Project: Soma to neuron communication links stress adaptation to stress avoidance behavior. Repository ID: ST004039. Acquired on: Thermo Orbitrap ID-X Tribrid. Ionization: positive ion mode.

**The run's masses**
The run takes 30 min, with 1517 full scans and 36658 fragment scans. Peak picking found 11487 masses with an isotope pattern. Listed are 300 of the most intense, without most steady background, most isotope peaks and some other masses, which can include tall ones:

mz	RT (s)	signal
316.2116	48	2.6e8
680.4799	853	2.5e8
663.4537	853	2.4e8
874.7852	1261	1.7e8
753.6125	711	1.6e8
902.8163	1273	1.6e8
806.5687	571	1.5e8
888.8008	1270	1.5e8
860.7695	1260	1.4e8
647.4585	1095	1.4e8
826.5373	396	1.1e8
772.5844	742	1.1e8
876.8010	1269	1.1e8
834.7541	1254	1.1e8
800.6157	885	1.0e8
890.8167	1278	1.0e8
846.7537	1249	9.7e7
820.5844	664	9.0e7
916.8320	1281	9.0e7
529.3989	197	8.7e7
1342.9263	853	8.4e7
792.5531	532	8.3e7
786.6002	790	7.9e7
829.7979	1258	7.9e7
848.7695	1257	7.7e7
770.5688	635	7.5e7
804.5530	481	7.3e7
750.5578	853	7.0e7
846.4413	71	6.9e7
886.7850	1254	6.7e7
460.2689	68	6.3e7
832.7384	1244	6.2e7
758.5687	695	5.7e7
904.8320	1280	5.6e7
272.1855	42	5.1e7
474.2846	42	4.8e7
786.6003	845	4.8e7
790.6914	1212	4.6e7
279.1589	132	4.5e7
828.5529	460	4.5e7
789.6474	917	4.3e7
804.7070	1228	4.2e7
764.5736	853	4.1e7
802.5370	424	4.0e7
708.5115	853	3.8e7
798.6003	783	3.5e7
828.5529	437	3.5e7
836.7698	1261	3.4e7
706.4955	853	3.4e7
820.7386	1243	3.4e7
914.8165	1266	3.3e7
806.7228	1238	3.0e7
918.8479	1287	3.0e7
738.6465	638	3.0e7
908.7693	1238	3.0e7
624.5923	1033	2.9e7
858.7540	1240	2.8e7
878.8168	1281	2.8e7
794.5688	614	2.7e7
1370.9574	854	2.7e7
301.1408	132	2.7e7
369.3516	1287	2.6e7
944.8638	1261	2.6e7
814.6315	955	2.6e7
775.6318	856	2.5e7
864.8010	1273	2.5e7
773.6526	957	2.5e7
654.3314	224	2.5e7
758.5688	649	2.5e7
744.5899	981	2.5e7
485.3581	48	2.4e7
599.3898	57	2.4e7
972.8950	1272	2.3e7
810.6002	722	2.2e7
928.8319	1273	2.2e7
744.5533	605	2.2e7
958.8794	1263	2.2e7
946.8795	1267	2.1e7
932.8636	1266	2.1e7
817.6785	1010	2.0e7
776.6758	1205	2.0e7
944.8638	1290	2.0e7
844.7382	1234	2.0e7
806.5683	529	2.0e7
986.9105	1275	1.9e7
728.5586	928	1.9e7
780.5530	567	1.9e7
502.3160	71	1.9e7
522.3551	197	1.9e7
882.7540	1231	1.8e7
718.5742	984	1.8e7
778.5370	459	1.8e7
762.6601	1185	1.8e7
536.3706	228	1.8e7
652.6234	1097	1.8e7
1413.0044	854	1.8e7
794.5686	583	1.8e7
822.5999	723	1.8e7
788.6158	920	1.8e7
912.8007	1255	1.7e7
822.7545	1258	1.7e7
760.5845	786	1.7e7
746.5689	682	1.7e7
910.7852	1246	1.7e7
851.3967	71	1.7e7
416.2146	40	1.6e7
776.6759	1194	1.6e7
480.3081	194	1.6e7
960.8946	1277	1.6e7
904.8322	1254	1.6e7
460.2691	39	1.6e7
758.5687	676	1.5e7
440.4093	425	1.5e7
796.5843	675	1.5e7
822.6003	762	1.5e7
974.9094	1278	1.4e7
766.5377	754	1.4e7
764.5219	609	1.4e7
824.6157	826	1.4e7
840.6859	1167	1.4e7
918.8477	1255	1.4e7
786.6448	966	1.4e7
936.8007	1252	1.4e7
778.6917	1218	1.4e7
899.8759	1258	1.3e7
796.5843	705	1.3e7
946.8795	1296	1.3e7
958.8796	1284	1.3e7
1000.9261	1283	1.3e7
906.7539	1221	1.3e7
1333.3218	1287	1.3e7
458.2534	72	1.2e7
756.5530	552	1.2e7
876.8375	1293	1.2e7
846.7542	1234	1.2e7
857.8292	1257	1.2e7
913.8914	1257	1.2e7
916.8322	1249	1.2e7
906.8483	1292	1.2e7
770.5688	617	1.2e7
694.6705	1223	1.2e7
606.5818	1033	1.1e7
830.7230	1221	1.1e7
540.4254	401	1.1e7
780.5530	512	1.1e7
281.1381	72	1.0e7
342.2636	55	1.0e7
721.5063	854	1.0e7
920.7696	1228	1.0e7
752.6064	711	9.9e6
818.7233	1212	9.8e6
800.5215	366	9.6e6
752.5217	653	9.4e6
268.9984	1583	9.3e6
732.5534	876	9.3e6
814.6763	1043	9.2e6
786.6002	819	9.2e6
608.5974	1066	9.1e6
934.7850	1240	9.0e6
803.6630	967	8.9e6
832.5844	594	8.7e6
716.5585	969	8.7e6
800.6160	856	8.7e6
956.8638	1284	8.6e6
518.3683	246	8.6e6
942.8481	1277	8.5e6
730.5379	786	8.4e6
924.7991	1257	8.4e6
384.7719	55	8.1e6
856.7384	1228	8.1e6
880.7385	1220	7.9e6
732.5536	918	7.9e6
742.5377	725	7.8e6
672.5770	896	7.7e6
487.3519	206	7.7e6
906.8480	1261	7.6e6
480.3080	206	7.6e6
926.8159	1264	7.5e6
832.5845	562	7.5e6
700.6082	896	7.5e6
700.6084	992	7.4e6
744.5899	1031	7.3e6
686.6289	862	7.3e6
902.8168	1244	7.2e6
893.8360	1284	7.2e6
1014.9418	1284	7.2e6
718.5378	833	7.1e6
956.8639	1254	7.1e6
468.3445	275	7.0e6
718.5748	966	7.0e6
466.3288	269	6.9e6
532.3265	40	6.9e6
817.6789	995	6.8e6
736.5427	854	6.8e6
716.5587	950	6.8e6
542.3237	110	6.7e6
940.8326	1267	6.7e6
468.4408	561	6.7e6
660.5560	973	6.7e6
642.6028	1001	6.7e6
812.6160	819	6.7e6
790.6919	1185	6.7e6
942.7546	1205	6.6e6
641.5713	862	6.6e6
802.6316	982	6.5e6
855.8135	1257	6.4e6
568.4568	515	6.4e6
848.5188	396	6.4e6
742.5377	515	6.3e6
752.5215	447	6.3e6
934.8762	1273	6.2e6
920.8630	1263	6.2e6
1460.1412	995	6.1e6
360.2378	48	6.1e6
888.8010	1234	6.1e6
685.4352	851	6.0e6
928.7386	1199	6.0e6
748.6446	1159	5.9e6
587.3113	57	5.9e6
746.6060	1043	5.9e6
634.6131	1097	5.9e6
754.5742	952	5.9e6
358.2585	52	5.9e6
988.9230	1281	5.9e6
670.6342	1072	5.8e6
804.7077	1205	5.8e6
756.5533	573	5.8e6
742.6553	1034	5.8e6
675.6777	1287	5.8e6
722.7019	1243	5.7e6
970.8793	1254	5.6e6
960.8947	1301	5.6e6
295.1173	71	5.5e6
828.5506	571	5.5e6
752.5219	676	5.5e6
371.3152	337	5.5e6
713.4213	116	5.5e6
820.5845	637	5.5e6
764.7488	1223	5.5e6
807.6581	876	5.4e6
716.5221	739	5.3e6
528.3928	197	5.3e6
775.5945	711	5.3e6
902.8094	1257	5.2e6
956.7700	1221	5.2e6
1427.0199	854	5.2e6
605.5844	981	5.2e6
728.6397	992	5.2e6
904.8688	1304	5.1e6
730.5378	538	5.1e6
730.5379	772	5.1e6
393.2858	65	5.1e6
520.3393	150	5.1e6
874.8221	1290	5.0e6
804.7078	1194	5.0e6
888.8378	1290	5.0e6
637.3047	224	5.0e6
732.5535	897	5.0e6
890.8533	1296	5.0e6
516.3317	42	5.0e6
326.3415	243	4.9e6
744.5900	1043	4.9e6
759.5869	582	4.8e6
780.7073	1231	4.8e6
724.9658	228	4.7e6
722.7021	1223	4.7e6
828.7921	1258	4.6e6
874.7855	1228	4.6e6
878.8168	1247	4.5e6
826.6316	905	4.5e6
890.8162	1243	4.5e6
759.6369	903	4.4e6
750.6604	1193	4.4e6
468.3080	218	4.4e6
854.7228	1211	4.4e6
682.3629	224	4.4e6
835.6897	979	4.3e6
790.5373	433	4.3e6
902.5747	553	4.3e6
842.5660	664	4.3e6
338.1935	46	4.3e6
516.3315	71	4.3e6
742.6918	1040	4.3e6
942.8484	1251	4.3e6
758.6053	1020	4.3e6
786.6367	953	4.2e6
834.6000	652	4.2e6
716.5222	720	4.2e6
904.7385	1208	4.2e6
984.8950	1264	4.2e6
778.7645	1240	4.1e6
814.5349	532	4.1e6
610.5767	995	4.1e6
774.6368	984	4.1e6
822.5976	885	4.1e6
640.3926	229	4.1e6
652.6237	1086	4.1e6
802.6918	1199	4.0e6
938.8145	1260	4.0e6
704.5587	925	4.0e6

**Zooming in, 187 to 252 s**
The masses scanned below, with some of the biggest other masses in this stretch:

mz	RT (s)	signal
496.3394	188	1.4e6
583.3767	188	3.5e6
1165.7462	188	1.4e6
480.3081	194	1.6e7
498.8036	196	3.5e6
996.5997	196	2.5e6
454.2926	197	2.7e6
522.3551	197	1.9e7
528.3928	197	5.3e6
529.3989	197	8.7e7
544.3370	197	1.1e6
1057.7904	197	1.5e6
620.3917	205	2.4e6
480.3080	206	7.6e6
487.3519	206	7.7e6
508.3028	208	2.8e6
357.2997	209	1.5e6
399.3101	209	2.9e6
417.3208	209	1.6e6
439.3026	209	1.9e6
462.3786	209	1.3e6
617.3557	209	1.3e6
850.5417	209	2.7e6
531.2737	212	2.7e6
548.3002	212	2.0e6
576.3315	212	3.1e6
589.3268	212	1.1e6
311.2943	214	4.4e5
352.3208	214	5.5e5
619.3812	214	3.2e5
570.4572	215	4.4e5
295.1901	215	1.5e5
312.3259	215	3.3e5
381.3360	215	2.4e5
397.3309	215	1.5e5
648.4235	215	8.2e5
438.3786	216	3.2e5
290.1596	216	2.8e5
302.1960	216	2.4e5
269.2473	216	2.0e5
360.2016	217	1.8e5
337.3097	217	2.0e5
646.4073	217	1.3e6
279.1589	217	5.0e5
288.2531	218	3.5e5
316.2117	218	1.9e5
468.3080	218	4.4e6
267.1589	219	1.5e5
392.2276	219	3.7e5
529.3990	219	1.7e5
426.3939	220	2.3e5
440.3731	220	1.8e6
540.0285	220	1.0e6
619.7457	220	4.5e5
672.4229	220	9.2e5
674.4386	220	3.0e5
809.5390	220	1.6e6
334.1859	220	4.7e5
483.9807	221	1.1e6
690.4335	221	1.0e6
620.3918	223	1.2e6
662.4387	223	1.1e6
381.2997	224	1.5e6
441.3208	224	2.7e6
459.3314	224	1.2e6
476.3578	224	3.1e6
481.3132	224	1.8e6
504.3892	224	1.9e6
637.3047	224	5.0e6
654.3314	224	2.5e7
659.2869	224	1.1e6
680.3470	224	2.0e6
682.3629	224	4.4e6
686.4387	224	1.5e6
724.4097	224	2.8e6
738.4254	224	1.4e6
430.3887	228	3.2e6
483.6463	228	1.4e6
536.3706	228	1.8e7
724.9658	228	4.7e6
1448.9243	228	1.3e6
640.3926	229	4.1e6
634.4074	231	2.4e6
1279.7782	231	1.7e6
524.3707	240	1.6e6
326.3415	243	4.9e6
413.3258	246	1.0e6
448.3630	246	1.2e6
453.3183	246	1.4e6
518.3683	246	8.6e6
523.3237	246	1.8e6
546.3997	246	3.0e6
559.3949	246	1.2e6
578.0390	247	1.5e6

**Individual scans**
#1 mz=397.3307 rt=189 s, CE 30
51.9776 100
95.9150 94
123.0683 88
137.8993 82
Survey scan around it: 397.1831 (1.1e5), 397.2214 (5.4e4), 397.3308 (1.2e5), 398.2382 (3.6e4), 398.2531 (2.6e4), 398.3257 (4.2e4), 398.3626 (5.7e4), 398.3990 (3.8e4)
Ion formula probably C24H45O4+. A better scan would help confirm this. Some main peaks are unassigned, so the spectrum may be mixed. The spectrum may be mixed.

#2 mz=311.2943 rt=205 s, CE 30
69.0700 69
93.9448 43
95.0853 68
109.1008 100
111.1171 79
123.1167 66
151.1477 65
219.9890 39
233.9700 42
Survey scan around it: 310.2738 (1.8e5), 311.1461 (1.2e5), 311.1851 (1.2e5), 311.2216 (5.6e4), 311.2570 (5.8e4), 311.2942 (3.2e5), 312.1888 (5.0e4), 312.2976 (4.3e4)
The ion is C20H39O2+.
Peak formulas, by exact mass: 69.0700 C5H9+; 95.0853 C7H11+; 109.1008 C8H13+; 111.1171 C8H15+; 123.1167 C9H15+; 151.1477 C11H19+

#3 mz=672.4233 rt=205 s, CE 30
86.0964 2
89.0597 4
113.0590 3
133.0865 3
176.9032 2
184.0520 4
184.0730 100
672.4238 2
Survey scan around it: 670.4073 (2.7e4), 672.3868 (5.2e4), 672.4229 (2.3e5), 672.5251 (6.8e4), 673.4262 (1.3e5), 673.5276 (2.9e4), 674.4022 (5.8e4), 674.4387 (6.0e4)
Likely formula C35H62NO9P ([M+H]+, ion C35H63NO9P+).
Peak formulas, by exact mass: 184.0730 C5H15NO4P+; 672.4238 C35H63NO9P+ precursor

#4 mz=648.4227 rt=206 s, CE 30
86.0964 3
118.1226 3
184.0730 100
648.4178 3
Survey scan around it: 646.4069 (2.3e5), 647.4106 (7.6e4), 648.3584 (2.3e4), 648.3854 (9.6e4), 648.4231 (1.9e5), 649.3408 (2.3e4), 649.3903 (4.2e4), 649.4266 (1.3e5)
Ion formula probably C33H63NO9P+.
Peak formulas, by exact mass: 184.0730 C5H15NO4P+; 648.4178 C33H63NO9P+ precursor

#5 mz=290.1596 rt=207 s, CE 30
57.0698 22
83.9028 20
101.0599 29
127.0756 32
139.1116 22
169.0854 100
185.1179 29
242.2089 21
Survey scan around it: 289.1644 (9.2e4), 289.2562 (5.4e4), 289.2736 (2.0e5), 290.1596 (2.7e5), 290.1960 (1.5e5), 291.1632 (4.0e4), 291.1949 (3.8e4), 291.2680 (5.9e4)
Likely formula C13H20O6 ([M+NH4]+, ion C13H24NO6+).
Peak formulas, by exact mass: 57.0698 C4H9+; 101.0599 C5H9O2+; 127.0756 C7H11O2+; 139.1116 C9H15O+; 169.0854 C9H13O3+

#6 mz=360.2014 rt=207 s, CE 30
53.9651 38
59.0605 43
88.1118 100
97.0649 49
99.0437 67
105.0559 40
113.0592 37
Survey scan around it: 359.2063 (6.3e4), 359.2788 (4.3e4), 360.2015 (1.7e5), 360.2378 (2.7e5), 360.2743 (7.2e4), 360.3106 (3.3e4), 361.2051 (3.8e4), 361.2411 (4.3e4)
The ion is C17H30NO7+. This ion alone may not settle the call.
Peak formulas, by exact mass: 88.1118 C5H14N+; 97.0649 C6H9O+; 99.0437 C5H7O2+; 113.0592 C6H9O2+

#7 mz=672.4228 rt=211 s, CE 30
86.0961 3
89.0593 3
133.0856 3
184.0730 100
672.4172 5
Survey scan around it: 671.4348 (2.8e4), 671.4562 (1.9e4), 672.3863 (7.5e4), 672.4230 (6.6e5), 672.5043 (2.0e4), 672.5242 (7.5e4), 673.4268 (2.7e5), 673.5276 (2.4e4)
Likely formula C35H62NO9P ([M+H]+, ion C35H63NO9P+).
Peak formulas, by exact mass: 184.0730 C5H15NO4P+; 672.4172 C35H63NO9P+ precursor

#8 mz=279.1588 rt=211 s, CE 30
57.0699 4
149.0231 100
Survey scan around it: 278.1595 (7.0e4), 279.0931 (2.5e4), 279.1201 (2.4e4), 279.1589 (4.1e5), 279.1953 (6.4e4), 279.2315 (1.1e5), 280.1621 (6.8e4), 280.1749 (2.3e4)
The ion is C16H23O4+. Class: Benzene and substituted derivatives.
Peak formulas, by exact mass: 149.0231 C8H5O3+
Chance of each structure for C16H22O4 [M+H]+: 0.32 Dibutyl phthalate, CCCCOC(=O)c1ccccc1C(=O)OCCCC; 0.08 Diisobutyl phthalate, CC(C)COC(=O)c1ccccc1C(=O)OCC(C)C; 0.06 Octyl hydrogen phthalate, CCCCCCCCOC(=O)c1ccccc1C(=O)O; 0.03 MEHP, CCCCC(CC)COC(=O)c1ccccc1C(=O)O; 0.51 something else

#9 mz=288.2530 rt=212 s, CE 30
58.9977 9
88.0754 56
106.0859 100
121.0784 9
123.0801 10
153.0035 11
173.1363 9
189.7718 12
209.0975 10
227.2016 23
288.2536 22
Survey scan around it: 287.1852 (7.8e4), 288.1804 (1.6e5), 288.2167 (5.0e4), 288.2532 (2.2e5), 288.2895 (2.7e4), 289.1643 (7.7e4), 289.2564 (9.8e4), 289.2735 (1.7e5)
Fragments with one fitting formula: 106.0859 C4H12NO2+, 88.0754 C4H10NO+. No formula scored well. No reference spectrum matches. The spectrum may be mixed.

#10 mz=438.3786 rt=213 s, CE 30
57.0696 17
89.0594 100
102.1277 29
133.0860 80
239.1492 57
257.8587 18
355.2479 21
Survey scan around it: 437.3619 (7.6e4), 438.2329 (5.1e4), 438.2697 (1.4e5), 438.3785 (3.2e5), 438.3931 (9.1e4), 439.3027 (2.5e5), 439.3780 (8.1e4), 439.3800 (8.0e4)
The ion is C23H52NO6+.
Peak formulas, by exact mass: 57.0696 C4H9+; 239.1492 C10H23O6+

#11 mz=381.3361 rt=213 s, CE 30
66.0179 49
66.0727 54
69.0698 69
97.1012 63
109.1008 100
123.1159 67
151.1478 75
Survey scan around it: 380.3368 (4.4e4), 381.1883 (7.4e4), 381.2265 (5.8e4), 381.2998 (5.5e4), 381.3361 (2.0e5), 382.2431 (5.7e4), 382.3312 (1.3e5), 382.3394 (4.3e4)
The ion is C24H45O3+.
Peak formulas, by exact mass: 69.0698 C5H9+; 97.1012 C7H13+; 109.1008 C8H13+; 123.1159 C9H15+; 151.1478 C11H19+

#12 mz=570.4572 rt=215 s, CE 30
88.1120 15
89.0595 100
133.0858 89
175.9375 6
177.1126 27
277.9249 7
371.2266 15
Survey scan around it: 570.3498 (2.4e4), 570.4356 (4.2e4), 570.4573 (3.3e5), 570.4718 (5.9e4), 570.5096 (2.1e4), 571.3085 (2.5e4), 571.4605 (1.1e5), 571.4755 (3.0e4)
Likely formula C29H60O9 ([M+NH4]+, ion C29H64NO9+).
Peak formulas, by exact mass: 89.0595 C4H9O2+; 133.0858 C6H13O3+; 177.1126 C8H17O4+; 371.2266 C16H35O9+
Chance of each structure for C29H60O9 [M+NH4]+: 0.26 CCCCCCCCCCCC(C)OCCOCCOCCOCCOCCOCCOCCOCCO; 0.14 CCCCCCCCCCCCCOCCOCCOCCOCCOCCOCCOCCOCCO; 0.04 CCCCCCCCCCC(CC)OCCOCCOCCOCCOCCOCCOCCOCCO (in silico); 0.03 CCCCCCC(CCCCCC)OCCOCCOCCOCCOCCOCCOCCOCCO (in silico); 0.53 something else

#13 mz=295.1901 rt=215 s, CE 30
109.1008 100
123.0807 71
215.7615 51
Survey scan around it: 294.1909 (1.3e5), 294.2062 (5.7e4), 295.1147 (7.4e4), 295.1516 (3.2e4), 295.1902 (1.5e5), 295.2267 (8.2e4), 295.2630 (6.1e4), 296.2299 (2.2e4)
The ion is C17H27O4+.
Peak formulas, by exact mass: 109.1008 C8H13+; 123.0807 C8H11O+

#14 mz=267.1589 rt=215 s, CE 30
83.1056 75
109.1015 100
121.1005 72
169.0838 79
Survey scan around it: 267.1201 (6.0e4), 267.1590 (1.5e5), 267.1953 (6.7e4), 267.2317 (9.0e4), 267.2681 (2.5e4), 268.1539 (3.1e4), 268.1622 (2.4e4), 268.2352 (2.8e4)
The ion is C15H23O4+.
Peak formulas, by exact mass: 109.1015 C8H13+; 121.1005 C9H13+

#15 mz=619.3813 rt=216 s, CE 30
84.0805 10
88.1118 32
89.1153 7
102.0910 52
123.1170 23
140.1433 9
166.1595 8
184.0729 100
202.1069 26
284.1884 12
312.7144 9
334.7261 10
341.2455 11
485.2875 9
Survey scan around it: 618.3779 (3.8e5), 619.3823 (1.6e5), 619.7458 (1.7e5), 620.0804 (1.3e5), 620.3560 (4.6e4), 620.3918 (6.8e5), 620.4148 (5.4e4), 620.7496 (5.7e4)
Fragments with one fitting formula: 140.1433 C9H18N+, 123.1170 C9H15+, 102.0910 C5H12NO+, 88.1118 C5H14N+, 84.0805 C5H10N+. No formula scored well. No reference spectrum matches. The spectrum may be mixed.

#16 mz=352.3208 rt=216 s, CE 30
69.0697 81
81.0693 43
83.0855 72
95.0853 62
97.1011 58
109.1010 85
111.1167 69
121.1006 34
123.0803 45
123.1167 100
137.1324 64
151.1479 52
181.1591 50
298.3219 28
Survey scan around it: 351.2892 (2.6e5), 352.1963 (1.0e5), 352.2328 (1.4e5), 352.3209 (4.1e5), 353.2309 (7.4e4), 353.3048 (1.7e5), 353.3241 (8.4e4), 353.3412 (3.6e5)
Likely formula C22H38O2 ([M+NH4]+, ion C22H42NO2+).
Peak formulas, by exact mass: 69.0697 C5H9+; 81.0693 C6H9+; 83.0855 C6H11+; 95.0853 C7H11+; 97.1011 C7H13+; 109.1010 C8H13+; 111.1167 C8H15+; 121.1006 C9H13+; 123.0803 C8H11O+; 123.1167 C9H15+; 137.1324 C10H17+; 151.1479 C11H19+; 181.1591 C12H21O+

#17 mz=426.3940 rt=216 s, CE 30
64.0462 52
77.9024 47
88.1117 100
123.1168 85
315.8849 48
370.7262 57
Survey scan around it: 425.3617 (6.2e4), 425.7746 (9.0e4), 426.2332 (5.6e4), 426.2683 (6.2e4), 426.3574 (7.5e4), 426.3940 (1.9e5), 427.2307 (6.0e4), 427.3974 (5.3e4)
Ion formula probably C26H52NO3+. Some main peaks are unassigned, so the spectrum may be mixed. The spectrum may be mixed.

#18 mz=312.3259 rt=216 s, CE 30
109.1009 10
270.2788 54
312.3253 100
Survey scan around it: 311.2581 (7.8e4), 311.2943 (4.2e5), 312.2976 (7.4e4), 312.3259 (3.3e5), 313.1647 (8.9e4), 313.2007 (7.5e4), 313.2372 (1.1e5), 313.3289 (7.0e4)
The ion is C20H42NO+.
Peak formulas, by exact mass: 109.1009 C8H13+; 270.2788 C17H36NO+ loss of C3H6; 312.3253 C20H42NO+ precursor

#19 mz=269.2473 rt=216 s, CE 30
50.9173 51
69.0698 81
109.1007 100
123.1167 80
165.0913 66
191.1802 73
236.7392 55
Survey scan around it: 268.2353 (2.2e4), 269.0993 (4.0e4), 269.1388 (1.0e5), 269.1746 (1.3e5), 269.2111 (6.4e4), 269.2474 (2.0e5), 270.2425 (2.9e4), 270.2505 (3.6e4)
Ion formula probably C17H33O2+. The spectrum may be mixed.
Peak formulas, by exact mass: 69.0698 C5H9+; 109.1007 C8H13+; 123.1167 C9H15+
Chance of each structure for C17H32O2 [M+H]+: 0.09 CCC1(O)CCC2C(C)(C)CCCC2(C)C1CCO; 0.04 12Z-Pentadecenyl acetate, CCC=CCCCCCCCCCCCOC(C)=O; 0.03 2,6-dimethyl-9,9-di(propan-2-yloxy)nona-2,6-diene, CC(C)=CCCC(C)=CCC(OC(C)C)OC(C)C; 0.84 something else

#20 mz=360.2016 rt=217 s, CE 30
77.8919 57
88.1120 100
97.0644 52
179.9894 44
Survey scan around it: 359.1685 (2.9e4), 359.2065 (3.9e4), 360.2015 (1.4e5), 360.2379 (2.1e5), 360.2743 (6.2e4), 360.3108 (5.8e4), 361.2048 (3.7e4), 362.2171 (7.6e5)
The ion is C17H30NO7+. This ion alone may not settle the call.
Peak formulas, by exact mass: 88.1120 C5H14N+; 97.0644 C6H9O+

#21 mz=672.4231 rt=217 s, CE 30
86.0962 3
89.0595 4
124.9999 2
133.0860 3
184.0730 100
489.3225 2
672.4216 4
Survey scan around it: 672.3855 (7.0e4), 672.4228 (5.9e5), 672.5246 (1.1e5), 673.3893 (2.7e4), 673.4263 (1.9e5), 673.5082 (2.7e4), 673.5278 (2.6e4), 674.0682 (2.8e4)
Likely formula C35H62NO9P ([M+H]+, ion C35H63NO9P+). Class: Glycerophospholipids.
Peak formulas, by exact mass: 184.0730 C5H15NO4P+; 672.4216 C35H63NO9P+ precursor

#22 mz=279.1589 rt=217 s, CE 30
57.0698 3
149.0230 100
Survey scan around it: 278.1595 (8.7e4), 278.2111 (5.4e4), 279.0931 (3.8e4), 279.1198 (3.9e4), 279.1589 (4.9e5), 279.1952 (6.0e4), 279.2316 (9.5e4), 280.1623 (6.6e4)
Likely formula C16H22O4 ([M+H]+, ion C16H23O4+).
Peak formulas, by exact mass: 149.0230 C8H5O3+
Chance of each structure for C16H22O4 [M+H]+: 0.32 Dibutyl phthalate, CCCCOC(=O)c1ccccc1C(=O)OCCCC; 0.04 Diisobutyl phthalate, CC(C)COC(=O)c1ccccc1C(=O)OCC(C)C; 0.64 something else

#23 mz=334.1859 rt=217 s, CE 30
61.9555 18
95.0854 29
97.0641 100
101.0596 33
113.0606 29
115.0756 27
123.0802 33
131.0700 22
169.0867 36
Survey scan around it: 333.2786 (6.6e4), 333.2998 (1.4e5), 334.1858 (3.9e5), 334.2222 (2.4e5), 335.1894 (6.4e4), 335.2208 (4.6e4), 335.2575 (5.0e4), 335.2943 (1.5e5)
Likely formula C15H24O7 ([M+NH4]+, ion C15H28NO7+). A better scan would help confirm this.
Peak formulas, by exact mass: 95.0854 C7H11+; 97.0641 C6H9O+; 101.0596 C5H9O2+; 115.0756 C6H11O2+; 123.0802 C8H11O+; 131.0700 C6H11O3+

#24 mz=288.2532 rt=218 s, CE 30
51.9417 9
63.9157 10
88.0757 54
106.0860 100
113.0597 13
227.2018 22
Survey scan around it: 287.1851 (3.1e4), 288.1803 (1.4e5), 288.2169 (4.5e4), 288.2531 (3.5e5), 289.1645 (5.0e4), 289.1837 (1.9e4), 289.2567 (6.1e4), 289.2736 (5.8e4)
Lauryl diethanolamide, CCCCCCCCCCCC(=O)N(CCO)CCO or a close isomer (C16H33NO3, [M+H]+).
Peak formulas, by exact mass: 88.0757 C4H10NO+; 106.0860 C4H12NO2+; 113.0597 C6H9O2+
Chance of each structure for C16H33NO3 [M+H]+: 0.16 Lauryl diethanolamide, CCCCCCCCCCCC(=O)N(CCO)CCO; 0.84 something else

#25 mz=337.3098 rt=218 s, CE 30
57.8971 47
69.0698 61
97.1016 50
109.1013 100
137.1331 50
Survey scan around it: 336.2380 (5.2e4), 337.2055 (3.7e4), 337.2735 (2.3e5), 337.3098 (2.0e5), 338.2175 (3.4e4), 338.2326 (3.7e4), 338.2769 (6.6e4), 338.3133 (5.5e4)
The ion is C22H41O2+.
Peak formulas, by exact mass: 69.0698 C5H9+; 97.1016 C7H13+; 109.1013 C8H13+; 137.1331 C10H17+

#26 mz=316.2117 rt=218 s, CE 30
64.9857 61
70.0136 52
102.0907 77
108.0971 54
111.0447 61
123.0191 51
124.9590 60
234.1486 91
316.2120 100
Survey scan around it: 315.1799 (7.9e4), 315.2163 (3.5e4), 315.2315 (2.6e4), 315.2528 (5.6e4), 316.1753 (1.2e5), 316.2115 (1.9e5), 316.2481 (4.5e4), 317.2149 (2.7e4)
Ion formula probably C16H30NO5+.

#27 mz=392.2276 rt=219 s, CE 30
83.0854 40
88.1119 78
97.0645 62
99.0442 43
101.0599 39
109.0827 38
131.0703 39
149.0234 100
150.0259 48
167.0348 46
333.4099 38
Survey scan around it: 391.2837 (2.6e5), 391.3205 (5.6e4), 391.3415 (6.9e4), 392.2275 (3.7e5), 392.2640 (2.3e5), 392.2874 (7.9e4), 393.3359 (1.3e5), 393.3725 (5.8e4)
Ion formula probably C18H34NO8+. A better scan would help confirm this. The spectrum may be mixed.
Peak formulas, by exact mass: 83.0854 C6H11+; 88.1119 C5H14N+; 97.0645 C6H9O+; 99.0442 C5H7O2+; 101.0599 C5H9O2+; 131.0703 C6H11O3+; 149.0234 C8H5O3+

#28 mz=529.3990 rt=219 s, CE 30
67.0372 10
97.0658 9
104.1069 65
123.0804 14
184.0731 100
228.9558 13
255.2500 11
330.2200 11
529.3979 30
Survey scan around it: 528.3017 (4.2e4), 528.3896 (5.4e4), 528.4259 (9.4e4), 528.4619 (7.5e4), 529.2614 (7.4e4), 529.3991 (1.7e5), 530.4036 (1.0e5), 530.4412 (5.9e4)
Fragments with one fitting formula: 123.0804 C8H11O+, 104.1069 C5H14NO+. Ranked ion formulas (unconfirmed): C32H53N2O4+, score 0.11. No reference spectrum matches.

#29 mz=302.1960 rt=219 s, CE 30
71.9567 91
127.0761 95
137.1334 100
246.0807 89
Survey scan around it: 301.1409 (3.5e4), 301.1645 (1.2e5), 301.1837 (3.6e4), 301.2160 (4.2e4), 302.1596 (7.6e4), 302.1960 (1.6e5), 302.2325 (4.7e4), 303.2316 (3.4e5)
Ion formula probably C15H28NO5+. A better scan would help confirm this.

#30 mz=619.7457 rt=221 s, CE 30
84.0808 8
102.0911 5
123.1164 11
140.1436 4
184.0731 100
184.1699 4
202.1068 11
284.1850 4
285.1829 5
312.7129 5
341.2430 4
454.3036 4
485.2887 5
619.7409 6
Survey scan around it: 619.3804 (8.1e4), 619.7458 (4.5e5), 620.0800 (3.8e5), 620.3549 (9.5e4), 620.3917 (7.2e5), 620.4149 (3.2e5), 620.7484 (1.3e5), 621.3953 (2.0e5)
Fragments with one fitting formula: 123.1164 C9H15+, 84.0808 C5H10N+. No formula scored well. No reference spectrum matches. The spectrum may be mixed.

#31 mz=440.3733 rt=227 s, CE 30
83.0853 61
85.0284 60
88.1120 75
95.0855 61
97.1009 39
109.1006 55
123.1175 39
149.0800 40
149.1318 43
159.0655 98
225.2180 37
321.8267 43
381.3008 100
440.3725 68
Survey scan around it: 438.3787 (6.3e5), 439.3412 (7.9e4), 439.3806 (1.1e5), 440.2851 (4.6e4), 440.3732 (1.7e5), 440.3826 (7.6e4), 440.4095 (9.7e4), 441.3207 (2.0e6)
The ion is C26H50NO4+. The spectrum may be mixed.
Peak formulas, by exact mass: 83.0853 C6H11+; 85.0284 C4H5O2+; 88.1120 C5H14N+; 95.0855 C7H11+; 97.1009 C7H13+; 109.1006 C8H13+; 123.1175 C9H15+; 149.0800 C6H13O4+; 149.1318 C11H17+; 159.0655 C7H11O4+; 440.3725 C26H50NO4+ precursor

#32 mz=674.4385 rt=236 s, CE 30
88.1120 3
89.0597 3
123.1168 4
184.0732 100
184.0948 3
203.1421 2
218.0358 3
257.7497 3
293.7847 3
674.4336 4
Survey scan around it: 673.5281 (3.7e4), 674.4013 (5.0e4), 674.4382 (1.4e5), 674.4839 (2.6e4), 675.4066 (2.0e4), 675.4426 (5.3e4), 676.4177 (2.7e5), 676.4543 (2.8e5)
Ion formula probably C35H65NO9P+.
Peak formulas, by exact mass: 123.1168 C9H15+; 184.0732 C5H15NO4P+; 674.4336 C35H65NO9P+ precursor

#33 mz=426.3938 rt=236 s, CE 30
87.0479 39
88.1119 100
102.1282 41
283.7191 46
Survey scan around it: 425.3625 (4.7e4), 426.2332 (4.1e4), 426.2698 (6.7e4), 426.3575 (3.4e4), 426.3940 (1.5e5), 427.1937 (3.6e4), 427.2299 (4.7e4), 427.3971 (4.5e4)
The ion is C26H52NO3+.
Peak formulas, by exact mass: 88.1119 C5H14N+; 102.1282 C6H16N+

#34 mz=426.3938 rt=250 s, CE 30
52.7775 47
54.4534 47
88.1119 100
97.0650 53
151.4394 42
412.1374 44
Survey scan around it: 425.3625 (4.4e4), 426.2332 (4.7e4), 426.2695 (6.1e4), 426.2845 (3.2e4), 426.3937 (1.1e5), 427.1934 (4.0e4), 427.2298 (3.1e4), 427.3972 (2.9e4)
Ion formula probably C26H52NO3+. Some main peaks are unassigned, so the spectrum may be mixed. The spectrum may be mixed.

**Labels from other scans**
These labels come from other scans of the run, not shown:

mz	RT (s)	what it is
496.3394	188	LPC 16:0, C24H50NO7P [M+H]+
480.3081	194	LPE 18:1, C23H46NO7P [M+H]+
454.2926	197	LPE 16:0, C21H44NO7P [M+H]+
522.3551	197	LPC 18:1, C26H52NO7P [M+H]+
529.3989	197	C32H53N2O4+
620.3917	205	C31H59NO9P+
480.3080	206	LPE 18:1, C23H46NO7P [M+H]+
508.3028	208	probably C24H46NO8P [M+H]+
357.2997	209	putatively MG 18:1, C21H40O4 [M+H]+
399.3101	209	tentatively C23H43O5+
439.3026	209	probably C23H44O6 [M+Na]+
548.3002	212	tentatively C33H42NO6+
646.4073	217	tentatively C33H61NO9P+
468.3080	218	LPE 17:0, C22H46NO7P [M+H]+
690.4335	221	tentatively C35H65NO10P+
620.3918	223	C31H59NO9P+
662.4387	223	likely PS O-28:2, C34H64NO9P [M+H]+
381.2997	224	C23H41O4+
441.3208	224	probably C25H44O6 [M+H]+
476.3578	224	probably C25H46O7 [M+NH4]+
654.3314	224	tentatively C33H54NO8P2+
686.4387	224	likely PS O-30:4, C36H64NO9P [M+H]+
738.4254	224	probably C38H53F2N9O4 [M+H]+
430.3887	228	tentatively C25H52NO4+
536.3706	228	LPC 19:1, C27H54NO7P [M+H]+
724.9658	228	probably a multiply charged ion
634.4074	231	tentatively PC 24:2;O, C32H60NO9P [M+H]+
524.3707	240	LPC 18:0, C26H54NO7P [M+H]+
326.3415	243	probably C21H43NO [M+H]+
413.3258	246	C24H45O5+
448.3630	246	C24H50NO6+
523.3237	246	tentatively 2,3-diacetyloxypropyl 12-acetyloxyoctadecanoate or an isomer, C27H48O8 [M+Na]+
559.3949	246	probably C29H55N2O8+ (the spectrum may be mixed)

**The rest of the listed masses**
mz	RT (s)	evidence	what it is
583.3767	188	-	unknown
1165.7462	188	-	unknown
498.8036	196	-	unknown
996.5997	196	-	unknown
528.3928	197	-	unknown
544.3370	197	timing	probably [M+Na]+ of the molecule that gives 522.3551 (LPC 18:1)
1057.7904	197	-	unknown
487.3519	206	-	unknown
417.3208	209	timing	probably [M+H]+ of the molecule that gives 439.3026 (C23H44O6)
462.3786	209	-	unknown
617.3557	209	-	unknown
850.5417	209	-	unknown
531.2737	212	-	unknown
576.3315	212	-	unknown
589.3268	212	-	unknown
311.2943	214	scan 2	C20H39O2+
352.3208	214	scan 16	probably C22H38O2 [M+NH4]+
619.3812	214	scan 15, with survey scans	probably an isotope peak of 618.3782
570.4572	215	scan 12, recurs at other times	probably C29H60O9 [M+NH4]+ (perhaps background, or a peak's tail)
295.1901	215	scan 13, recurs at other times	C17H27O4+ (perhaps background, or a peak's tail)
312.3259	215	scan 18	C20H42NO+
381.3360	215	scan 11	C24H45O3+
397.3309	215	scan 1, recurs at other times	tentatively C24H45O4+ (the spectrum may be mixed) (perhaps background, or a peak's tail)
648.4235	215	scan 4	tentatively C33H63NO9P+
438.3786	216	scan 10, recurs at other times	C23H52NO6+ (perhaps background, or a peak's tail)
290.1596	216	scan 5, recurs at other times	probably C13H20O6 [M+NH4]+ (perhaps background, or a peak's tail)
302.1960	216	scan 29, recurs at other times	tentatively C15H28NO5+ (perhaps background, or a peak's tail)
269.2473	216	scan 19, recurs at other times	tentatively C17H33O2+ (the spectrum may be mixed) (perhaps background, or a peak's tail)
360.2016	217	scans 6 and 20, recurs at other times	probably C17H30NO7+ (perhaps background, or a peak's tail)
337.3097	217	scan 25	C22H41O2+
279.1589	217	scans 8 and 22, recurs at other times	probably C16H22O4 [M+H]+ (perhaps background, or a peak's tail)
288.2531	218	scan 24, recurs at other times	Lauryl diethanolamide or an isomer, C16H33NO3 [M+H]+, usually a lab contaminant (perhaps background, or a peak's tail)
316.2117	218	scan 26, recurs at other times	tentatively C16H30NO5+ (perhaps background, or a peak's tail)
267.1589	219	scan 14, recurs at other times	C15H23O4+ (perhaps background, or a peak's tail)
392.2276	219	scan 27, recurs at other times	tentatively C18H34NO8+ (the spectrum may be mixed) (perhaps background, or a peak's tail)
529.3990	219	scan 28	unknown
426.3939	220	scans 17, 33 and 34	tentatively C26H52NO3+ (the spectrum may be mixed)
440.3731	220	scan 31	C26H50NO4+ (the spectrum may be mixed)
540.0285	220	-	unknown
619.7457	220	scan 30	unknown
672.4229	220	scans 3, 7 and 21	probably C35H62NO9P [M+H]+
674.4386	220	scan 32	tentatively C35H65NO9P+
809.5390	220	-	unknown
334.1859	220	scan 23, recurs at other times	probably C15H24O7 [M+NH4]+ (perhaps background, or a peak's tail)
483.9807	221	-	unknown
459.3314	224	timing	probably [M+H]+ of the molecule that gives 476.3578 (C25H46O7)
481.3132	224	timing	probably [M+Na]+ of the molecule that gives 476.3578 (C25H46O7)
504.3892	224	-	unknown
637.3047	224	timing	probably [M+H]+ of the molecule that gives 654.3314 (tentatively C33H50O8P2)
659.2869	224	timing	probably [M+Na]+ of the molecule that gives 654.3314 (tentatively C33H50O8P2)
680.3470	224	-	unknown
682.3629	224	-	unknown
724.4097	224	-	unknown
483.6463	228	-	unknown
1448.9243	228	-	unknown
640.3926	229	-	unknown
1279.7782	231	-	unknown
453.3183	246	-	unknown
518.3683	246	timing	probably [M+NH4]+ of the molecule that gives 523.3237 (C27H48O8)
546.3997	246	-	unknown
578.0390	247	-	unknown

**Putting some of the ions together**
- At 197 s, 2 masses probably come from one molecule, LPC 18:1 (C26H52NO7P): 522.3551 [M+H]+ and 544.3370 [M+Na]+.
- At 209 s, 2 masses probably come from one molecule, C23H44O6: 439.3026 [M+Na]+ and 417.3208 [M+H]+.
- At 224 s, 3 masses probably come from one molecule, C25H46O7: 476.3578 [M+NH4]+, 459.3314 [M+H]+ and 481.3132 [M+Na]+.
- At 224 s, 3 masses probably come from one molecule, C33H50O8P2: 654.3314 [M+NH4]+, 637.3047 [M+H]+ and 659.2869 [M+Na]+.
- At 246 s, 2 masses probably come from one molecule, tentatively 2,3-diacetyloxypropyl 12-acetyloxyoctadecanoate or an isomer (C27H48O8): 523.3237 [M+Na]+ and 518.3683 [M+NH4]+.